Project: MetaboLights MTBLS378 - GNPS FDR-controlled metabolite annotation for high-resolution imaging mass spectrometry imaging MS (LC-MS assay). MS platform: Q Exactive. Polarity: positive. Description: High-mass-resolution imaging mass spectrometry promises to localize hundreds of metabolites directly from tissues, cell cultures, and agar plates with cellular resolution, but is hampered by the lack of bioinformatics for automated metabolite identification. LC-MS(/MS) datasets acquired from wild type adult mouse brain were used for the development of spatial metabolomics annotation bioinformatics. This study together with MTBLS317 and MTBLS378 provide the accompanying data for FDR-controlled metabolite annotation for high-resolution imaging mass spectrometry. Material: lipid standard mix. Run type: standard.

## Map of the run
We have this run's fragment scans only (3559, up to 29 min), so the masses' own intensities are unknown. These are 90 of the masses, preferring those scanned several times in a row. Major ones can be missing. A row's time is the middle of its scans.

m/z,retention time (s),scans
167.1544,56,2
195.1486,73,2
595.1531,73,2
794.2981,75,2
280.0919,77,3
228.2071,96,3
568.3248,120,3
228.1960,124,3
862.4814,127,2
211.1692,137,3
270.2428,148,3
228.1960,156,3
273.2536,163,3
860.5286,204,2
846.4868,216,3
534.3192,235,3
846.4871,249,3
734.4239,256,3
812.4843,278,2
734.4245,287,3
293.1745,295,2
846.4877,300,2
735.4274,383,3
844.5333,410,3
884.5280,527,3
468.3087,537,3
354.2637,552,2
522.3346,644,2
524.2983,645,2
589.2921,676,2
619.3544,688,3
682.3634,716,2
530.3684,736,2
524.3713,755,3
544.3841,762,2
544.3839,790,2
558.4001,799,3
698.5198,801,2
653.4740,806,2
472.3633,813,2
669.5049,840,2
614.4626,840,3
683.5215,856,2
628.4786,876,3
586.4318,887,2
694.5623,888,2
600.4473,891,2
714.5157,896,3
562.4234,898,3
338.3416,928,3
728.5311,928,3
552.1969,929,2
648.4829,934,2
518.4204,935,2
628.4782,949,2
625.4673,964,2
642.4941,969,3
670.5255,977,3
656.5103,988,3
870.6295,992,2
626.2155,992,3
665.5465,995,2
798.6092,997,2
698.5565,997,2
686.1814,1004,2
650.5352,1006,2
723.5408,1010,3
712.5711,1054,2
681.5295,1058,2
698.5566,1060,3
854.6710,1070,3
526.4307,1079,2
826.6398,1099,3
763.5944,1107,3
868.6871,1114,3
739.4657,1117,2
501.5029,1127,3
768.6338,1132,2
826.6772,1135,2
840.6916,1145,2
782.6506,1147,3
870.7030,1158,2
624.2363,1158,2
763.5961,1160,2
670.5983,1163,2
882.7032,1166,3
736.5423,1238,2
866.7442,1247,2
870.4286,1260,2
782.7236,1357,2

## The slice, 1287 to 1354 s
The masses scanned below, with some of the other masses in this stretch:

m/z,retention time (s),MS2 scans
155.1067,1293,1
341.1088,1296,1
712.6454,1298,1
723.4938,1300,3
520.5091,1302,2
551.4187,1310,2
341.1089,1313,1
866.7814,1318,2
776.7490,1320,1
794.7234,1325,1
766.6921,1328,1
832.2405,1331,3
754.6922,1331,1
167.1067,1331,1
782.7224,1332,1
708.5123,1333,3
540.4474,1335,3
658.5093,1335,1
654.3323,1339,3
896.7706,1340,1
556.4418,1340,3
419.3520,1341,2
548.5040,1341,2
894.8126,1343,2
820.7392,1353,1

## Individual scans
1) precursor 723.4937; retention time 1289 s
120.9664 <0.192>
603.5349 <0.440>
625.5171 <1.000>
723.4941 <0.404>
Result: C39H73NaO8P+; most likely C39H73O8P as [M+Na]+. No structure assigned. Confidence 0.97. Likely class: Glycerophospholipids.
Peaks:
  m/z 723.4941 C39H73NaO8P+ precursor
  m/z 625.5171 C39H70NaO4+ loss of H3PO4
  m/z 603.5349 C37H72NaO4+

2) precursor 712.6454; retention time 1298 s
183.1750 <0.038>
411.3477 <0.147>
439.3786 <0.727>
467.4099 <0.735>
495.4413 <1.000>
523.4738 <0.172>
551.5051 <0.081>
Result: Level 3: TG 40:0 | C43H82O6 | [M+NH4]+.
Peaks:
  m/z 551.5051 C35H67O4+
  m/z 523.4738 C33H63O4+
  m/z 495.4413 C31H59O4+
  m/z 467.4099 C29H55O4+
  m/z 439.3786 C27H51O4+
  m/z 411.3477 C25H47O4+

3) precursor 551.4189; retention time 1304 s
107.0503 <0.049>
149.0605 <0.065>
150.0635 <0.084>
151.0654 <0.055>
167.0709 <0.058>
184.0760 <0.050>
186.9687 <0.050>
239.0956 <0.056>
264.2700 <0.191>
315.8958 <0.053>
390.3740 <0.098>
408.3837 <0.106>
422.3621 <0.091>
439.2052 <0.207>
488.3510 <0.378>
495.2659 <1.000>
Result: Tentative composition C28H60N2O6P+.

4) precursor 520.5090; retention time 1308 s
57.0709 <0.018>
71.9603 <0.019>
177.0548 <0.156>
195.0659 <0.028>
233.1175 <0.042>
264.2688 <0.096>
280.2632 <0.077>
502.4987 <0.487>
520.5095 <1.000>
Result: C34H66NO2+; most likely C34H67NO3 as [M+H-H2O]+. No structure assigned. Confidence 0.71.
Peaks:
  m/z 520.5095 C34H66NO2+ precursor
  m/z 502.4987 C34H64NO+ loss of H2O
  m/z 280.2632 C18H34NO+
  m/z 264.2688 C18H34N+

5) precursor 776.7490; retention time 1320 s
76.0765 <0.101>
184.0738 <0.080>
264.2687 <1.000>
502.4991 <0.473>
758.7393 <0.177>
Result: C50H98NO4+; most likely C50H97NO4 as [M+H]+. No structure assigned. Confidence 0.96. Likely class: Fatty Acyls.
Candidates for C50H97NO4 [M+H]+, with the chance of each:
  0.46 CCCCCCCCCCCCCC=CC(O)C(COC(=O)CCCCCCCCCCCCCCC)NC(=O)CCCCCCCCCCCCCCC
  0.04 CCCCCCCCCCCCCC=CC(O)C(CO)N(C(=O)CCCCCCCCCCCCCCC)C(=O)CCCCCCCCCCCCCCC
  0.50 other
Peaks:
  m/z 758.7393 C50H96NO3+ loss of H2O
  m/z 502.4991 C34H64NO+
  m/z 264.2687 C18H34N+
  m/z 76.0765 C3H10NO+

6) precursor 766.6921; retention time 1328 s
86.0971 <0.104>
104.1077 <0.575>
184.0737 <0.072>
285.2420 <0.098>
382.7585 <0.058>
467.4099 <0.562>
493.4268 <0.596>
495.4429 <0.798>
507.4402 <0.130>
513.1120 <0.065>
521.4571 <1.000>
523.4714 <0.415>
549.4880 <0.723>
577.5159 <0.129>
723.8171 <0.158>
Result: Composition C47H92NO6+; not identified further. Confidence 1.00. Likely class: Glycerolipids.
Peaks:
  m/z 549.4880 C35H65O4+
  m/z 523.4714 C33H63O4+
  m/z 521.4571 C33H61O4+
  m/z 507.4402 C32H59O4+
  m/z 495.4429 C31H59O4+
  m/z 493.4268 C31H57O4+
  m/z 467.4099 C29H55O4+
  m/z 285.2420 C17H33O3+

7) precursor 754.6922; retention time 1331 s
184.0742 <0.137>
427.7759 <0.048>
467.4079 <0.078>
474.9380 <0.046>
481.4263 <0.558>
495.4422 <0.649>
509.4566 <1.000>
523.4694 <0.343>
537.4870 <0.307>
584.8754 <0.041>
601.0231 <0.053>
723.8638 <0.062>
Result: Lipid: TG 43:0 (C46H88O6, [M+NH4]+). Sum composition; the individual chains are not resolved.
Peaks:
  m/z 537.4870 C34H65O4+
  m/z 509.4566 C32H61O4+
  m/z 495.4422 C31H59O4+
  m/z 481.4263 C30H57O4+

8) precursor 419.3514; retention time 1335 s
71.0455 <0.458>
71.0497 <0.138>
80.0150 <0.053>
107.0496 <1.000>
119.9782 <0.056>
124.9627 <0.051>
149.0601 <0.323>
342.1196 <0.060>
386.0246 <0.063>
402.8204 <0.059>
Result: Tentative composition C27H47O3+. Confidence 0.68.
Candidates for C27H46O3 [M+H]+, with the chance of each:
  0.06 21-(4-hydroxyphenyl)henicosanoic acid, O=C(O)CCCCCCCCCCCCCCCCCCCCc1ccc(O)cc1
  0.04 octadecyl 3-(4-hydroxyphenyl)propanoate, CCCCCCCCCCCCCCCCCCOC(=O)CCc1ccc(O)cc1
  0.04 3-(4-octadecoxyphenyl)propanoic acid, CCCCCCCCCCCCCCCCCCOc1ccc(CCC(=O)O)cc1
  0.03 3-(4-hydroxyphenyl)propyl octadecanoate, CCCCCCCCCCCCCCCCCC(=O)OCCCc1ccc(O)cc1
  0.03 CCCCCCCCCCCCCCCC(=O)OCc1ccc(OC(C)(C)C)cc1 (in silico)
  0.80 other
Peaks:
  m/z 149.0601 C9H9O2+
  m/z 107.0496 C7H7O+
  m/z 71.0497 C4H7O+

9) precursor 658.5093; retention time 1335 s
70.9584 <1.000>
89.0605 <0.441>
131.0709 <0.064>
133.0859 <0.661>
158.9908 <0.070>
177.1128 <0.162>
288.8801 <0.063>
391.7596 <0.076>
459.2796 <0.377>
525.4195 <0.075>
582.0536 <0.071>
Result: C33H72NO11+; most likely C33H68O11 as [M+NH4]+. No structure assigned. Confidence 0.72.
Candidates for C33H68O11 [M+NH4]+, with the chance of each:
  0.22 C13-Alcohol-10-ethoxylate, CCCCCCCCCCCCCOCCOCCOCCOCCOCCOCCOCCOCCOCCOCCO
  0.78 other
Peaks:
  m/z 459.2796 C20H43O11+
  m/z 177.1128 C8H17O4+
  m/z 133.0859 C6H13O3+
  m/z 131.0709 C6H11O3+
  m/z 89.0605 C4H9O2+

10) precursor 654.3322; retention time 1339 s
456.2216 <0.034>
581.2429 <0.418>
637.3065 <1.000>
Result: Tentatively CC(C)(C)c1ccc(OP2(=O)OCC3(CO2)COP(=O)(Oc2ccc(C(C)(C)C)cc2C(C)(C)C)OC3)c(C(C)(C)C)c1 (C33H50O8P2, [M+NH4]+). A better scan would help confirm this. Confidence 0.57.
Candidates for C33H50O8P2 [M+NH4]+, with the chance of each:
  0.57 CC(C)(C)c1ccc(OP2(=O)OCC3(CO2)COP(=O)(Oc2ccc(C(C)(C)C)cc2C(C)(C)C)OC3)c(C(C)(C)C)c1
  0.43 other
Peaks:
  m/z 637.3065 C33H51O8P2+ loss of NH3
  m/z 581.2429 C29H43O8P2+ loss of C4H11N

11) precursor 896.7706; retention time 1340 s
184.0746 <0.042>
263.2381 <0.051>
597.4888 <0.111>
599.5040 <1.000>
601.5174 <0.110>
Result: Lipid: TG 54:6 (C57H98O6, [M+NH4]+).
Peaks:
  m/z 599.5040 C39H67O4+
  m/z 597.4888 C39H65O4+
  m/z 263.2381 C18H31O+

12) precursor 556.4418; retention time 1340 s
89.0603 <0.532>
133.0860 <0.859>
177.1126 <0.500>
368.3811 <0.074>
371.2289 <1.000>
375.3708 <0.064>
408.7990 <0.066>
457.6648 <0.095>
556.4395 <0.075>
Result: [M+NH4]+ of C28H58O9; probably Octaethylene glycol monododecyl ether, CCCCCCCCCCCCOCCOCCOCCOCCOCCOCCOCCOCCO or a near isomer. Confidence 0.74. Likely class: Organooxygen compounds.
Peaks:
  m/z 556.4395 C28H62NO9+ precursor
  m/z 371.2289 C16H35O9+
  m/z 177.1126 C8H17O4+
  m/z 133.0860 C6H13O3+
  m/z 89.0603 C4H9O2+

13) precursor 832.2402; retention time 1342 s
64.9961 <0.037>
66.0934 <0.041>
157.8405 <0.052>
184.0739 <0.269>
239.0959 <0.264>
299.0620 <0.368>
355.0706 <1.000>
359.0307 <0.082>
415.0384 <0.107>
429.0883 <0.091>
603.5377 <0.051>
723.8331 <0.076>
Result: Reads as siloxane background ion. Confidence 0.95.

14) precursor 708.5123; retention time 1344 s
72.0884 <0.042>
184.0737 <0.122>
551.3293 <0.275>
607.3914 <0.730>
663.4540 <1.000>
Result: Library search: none. Ranked ion formulas (unconfirmed): C44H71NO4P+ 0.17. Mass differences fit C2H7N to 663.4540.

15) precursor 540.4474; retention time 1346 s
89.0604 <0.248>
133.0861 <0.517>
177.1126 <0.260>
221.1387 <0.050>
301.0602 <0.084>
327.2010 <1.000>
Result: [M+NH4]+ of C28H58O8; a weak lead is CCCCCCCCCCCCCCOCCOCCOCCOCCOCCOCCOCCO or something close to it. Confidence 0.59. Likely class: Organooxygen compounds.
Peaks:
  m/z 327.2010 C14H31O8+

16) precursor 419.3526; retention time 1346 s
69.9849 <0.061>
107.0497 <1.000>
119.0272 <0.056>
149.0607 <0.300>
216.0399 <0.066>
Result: Tentative composition C27H47O3+. Confidence 0.88.
Candidates for C27H46O3 [M+H]+, with the chance of each:
  0.27 octadecyl 3-(4-hydroxyphenyl)propanoate, CCCCCCCCCCCCCCCCCCOC(=O)CCc1ccc(O)cc1
  0.08 21-(4-hydroxyphenyl)henicosanoic acid, O=C(O)CCCCCCCCCCCCCCCCCCCCc1ccc(O)cc1
  0.07 3-(4-hydroxyphenyl)propyl octadecanoate, CCCCCCCCCCCCCCCCCC(=O)OCCCc1ccc(O)cc1
  0.04 methyl 2-(4-octadecoxyphenyl)acetate, CCCCCCCCCCCCCCCCCCOc1ccc(CC(=O)OC)cc1
  0.03 CCCCCCCCCCCCCCCC(=O)OCc1ccc(OC(C)(C)C)cc1 (in silico)
  0.51 other
Peaks:
  m/z 149.0607 C9H9O2+
  m/z 107.0497 C7H7O+

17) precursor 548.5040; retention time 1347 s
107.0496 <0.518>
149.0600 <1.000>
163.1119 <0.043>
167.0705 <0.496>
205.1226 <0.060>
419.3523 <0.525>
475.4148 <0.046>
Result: [M+NH4]+ of C35H62O3; probably Irganox 1076, CCCCCCCCCCCCCCCCCCOC(=O)CCc1cc(C(C)(C)C)c(O)c(C(C)(C)C)c1 or a near isomer. Confidence 0.73. Likely class: Fatty Acyls.
Peaks:
  m/z 475.4148 C31H55O3+ loss of C4H11N
  m/z 419.3523 C27H47O3+
  m/z 205.1226 C13H17O2+
  m/z 167.0705 C9H11O3+
  m/z 163.1119 C11H15O+
  m/z 149.0600 C9H9O2+
  m/z 107.0496 C7H7O+

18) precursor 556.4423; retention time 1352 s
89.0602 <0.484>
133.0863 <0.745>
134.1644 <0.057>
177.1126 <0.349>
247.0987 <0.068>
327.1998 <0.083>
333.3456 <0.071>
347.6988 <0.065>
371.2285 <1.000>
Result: [M+NH4]+ of C28H58O9; probably Octaethylene glycol monododecyl ether, CCCCCCCCCCCCOCCOCCOCCOCCOCCOCCOCCOCCO or a near isomer. Confidence 0.74. Likely class: Organooxygen compounds.
Peaks:
  m/z 371.2285 C16H35O9+
  m/z 177.1126 C8H17O4+
  m/z 133.0863 C6H13O3+
  m/z 89.0602 C4H9O2+

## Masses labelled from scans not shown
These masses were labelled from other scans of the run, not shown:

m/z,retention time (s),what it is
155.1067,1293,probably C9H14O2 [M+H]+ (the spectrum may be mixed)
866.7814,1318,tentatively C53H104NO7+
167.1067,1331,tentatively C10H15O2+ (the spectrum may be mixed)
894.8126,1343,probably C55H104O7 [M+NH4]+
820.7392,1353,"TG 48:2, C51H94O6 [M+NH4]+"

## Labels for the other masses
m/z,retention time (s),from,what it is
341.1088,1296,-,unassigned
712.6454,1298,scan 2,"TG 40:0, C43H82O6 [M+NH4]+"
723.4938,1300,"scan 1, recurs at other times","probably C39H73O8P [M+Na]+ (perhaps background, or a peak's tail)"
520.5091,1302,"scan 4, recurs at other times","probably C34H67NO3 [M+H-H2O]+ (perhaps background, or a peak's tail)"
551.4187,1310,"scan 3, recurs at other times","tentatively C28H60N2O6P+ (perhaps background, or a peak's tail)"
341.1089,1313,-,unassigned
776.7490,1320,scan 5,probably C50H97NO4 [M+H]+
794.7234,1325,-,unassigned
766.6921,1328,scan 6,C47H92NO6+
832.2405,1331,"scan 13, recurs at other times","probably a siloxane background ion (perhaps background, or a peak's tail)"
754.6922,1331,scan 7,"TG 43:0, C46H88O6 [M+NH4]+"
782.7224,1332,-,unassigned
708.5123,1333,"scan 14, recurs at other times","unassigned (perhaps background, or a peak's tail)"
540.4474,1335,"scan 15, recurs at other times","tentatively CCCCCCCCCCCCCCOCCOCCOCCOCCOCCOCCOCCO or an isomer, C28H58O8 [M+NH4]+, usually a lab contaminant (perhaps background, or a peak's tail)"
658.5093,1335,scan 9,probably C33H68O11 [M+NH4]+
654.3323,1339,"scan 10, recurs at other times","tentatively CC(C)(C)c1ccc(OP2(=O)OCC3(CO2)COP(=O)(Oc2ccc(C(C)(C)C)cc2C(C)(C)C)OC3)c(C(C)(C)C)c1, C33H50O8P2 [M+NH4]+, usually a lab contaminant (perhaps background, or a peak's tail)"
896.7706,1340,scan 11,"TG 54:6, C57H98O6 [M+NH4]+"
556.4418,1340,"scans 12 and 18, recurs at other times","likely Octaethylene glycol monododecyl ether or an isomer, C28H58O9 [M+NH4]+, usually a lab contaminant (perhaps background, or a peak's tail)"
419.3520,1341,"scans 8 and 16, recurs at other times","tentatively C27H47O3+ (perhaps background, or a peak's tail)"
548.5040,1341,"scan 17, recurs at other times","likely Irganox 1076 or an isomer, C35H62O3 [M+NH4]+, usually a lab contaminant (perhaps background, or a peak's tail)"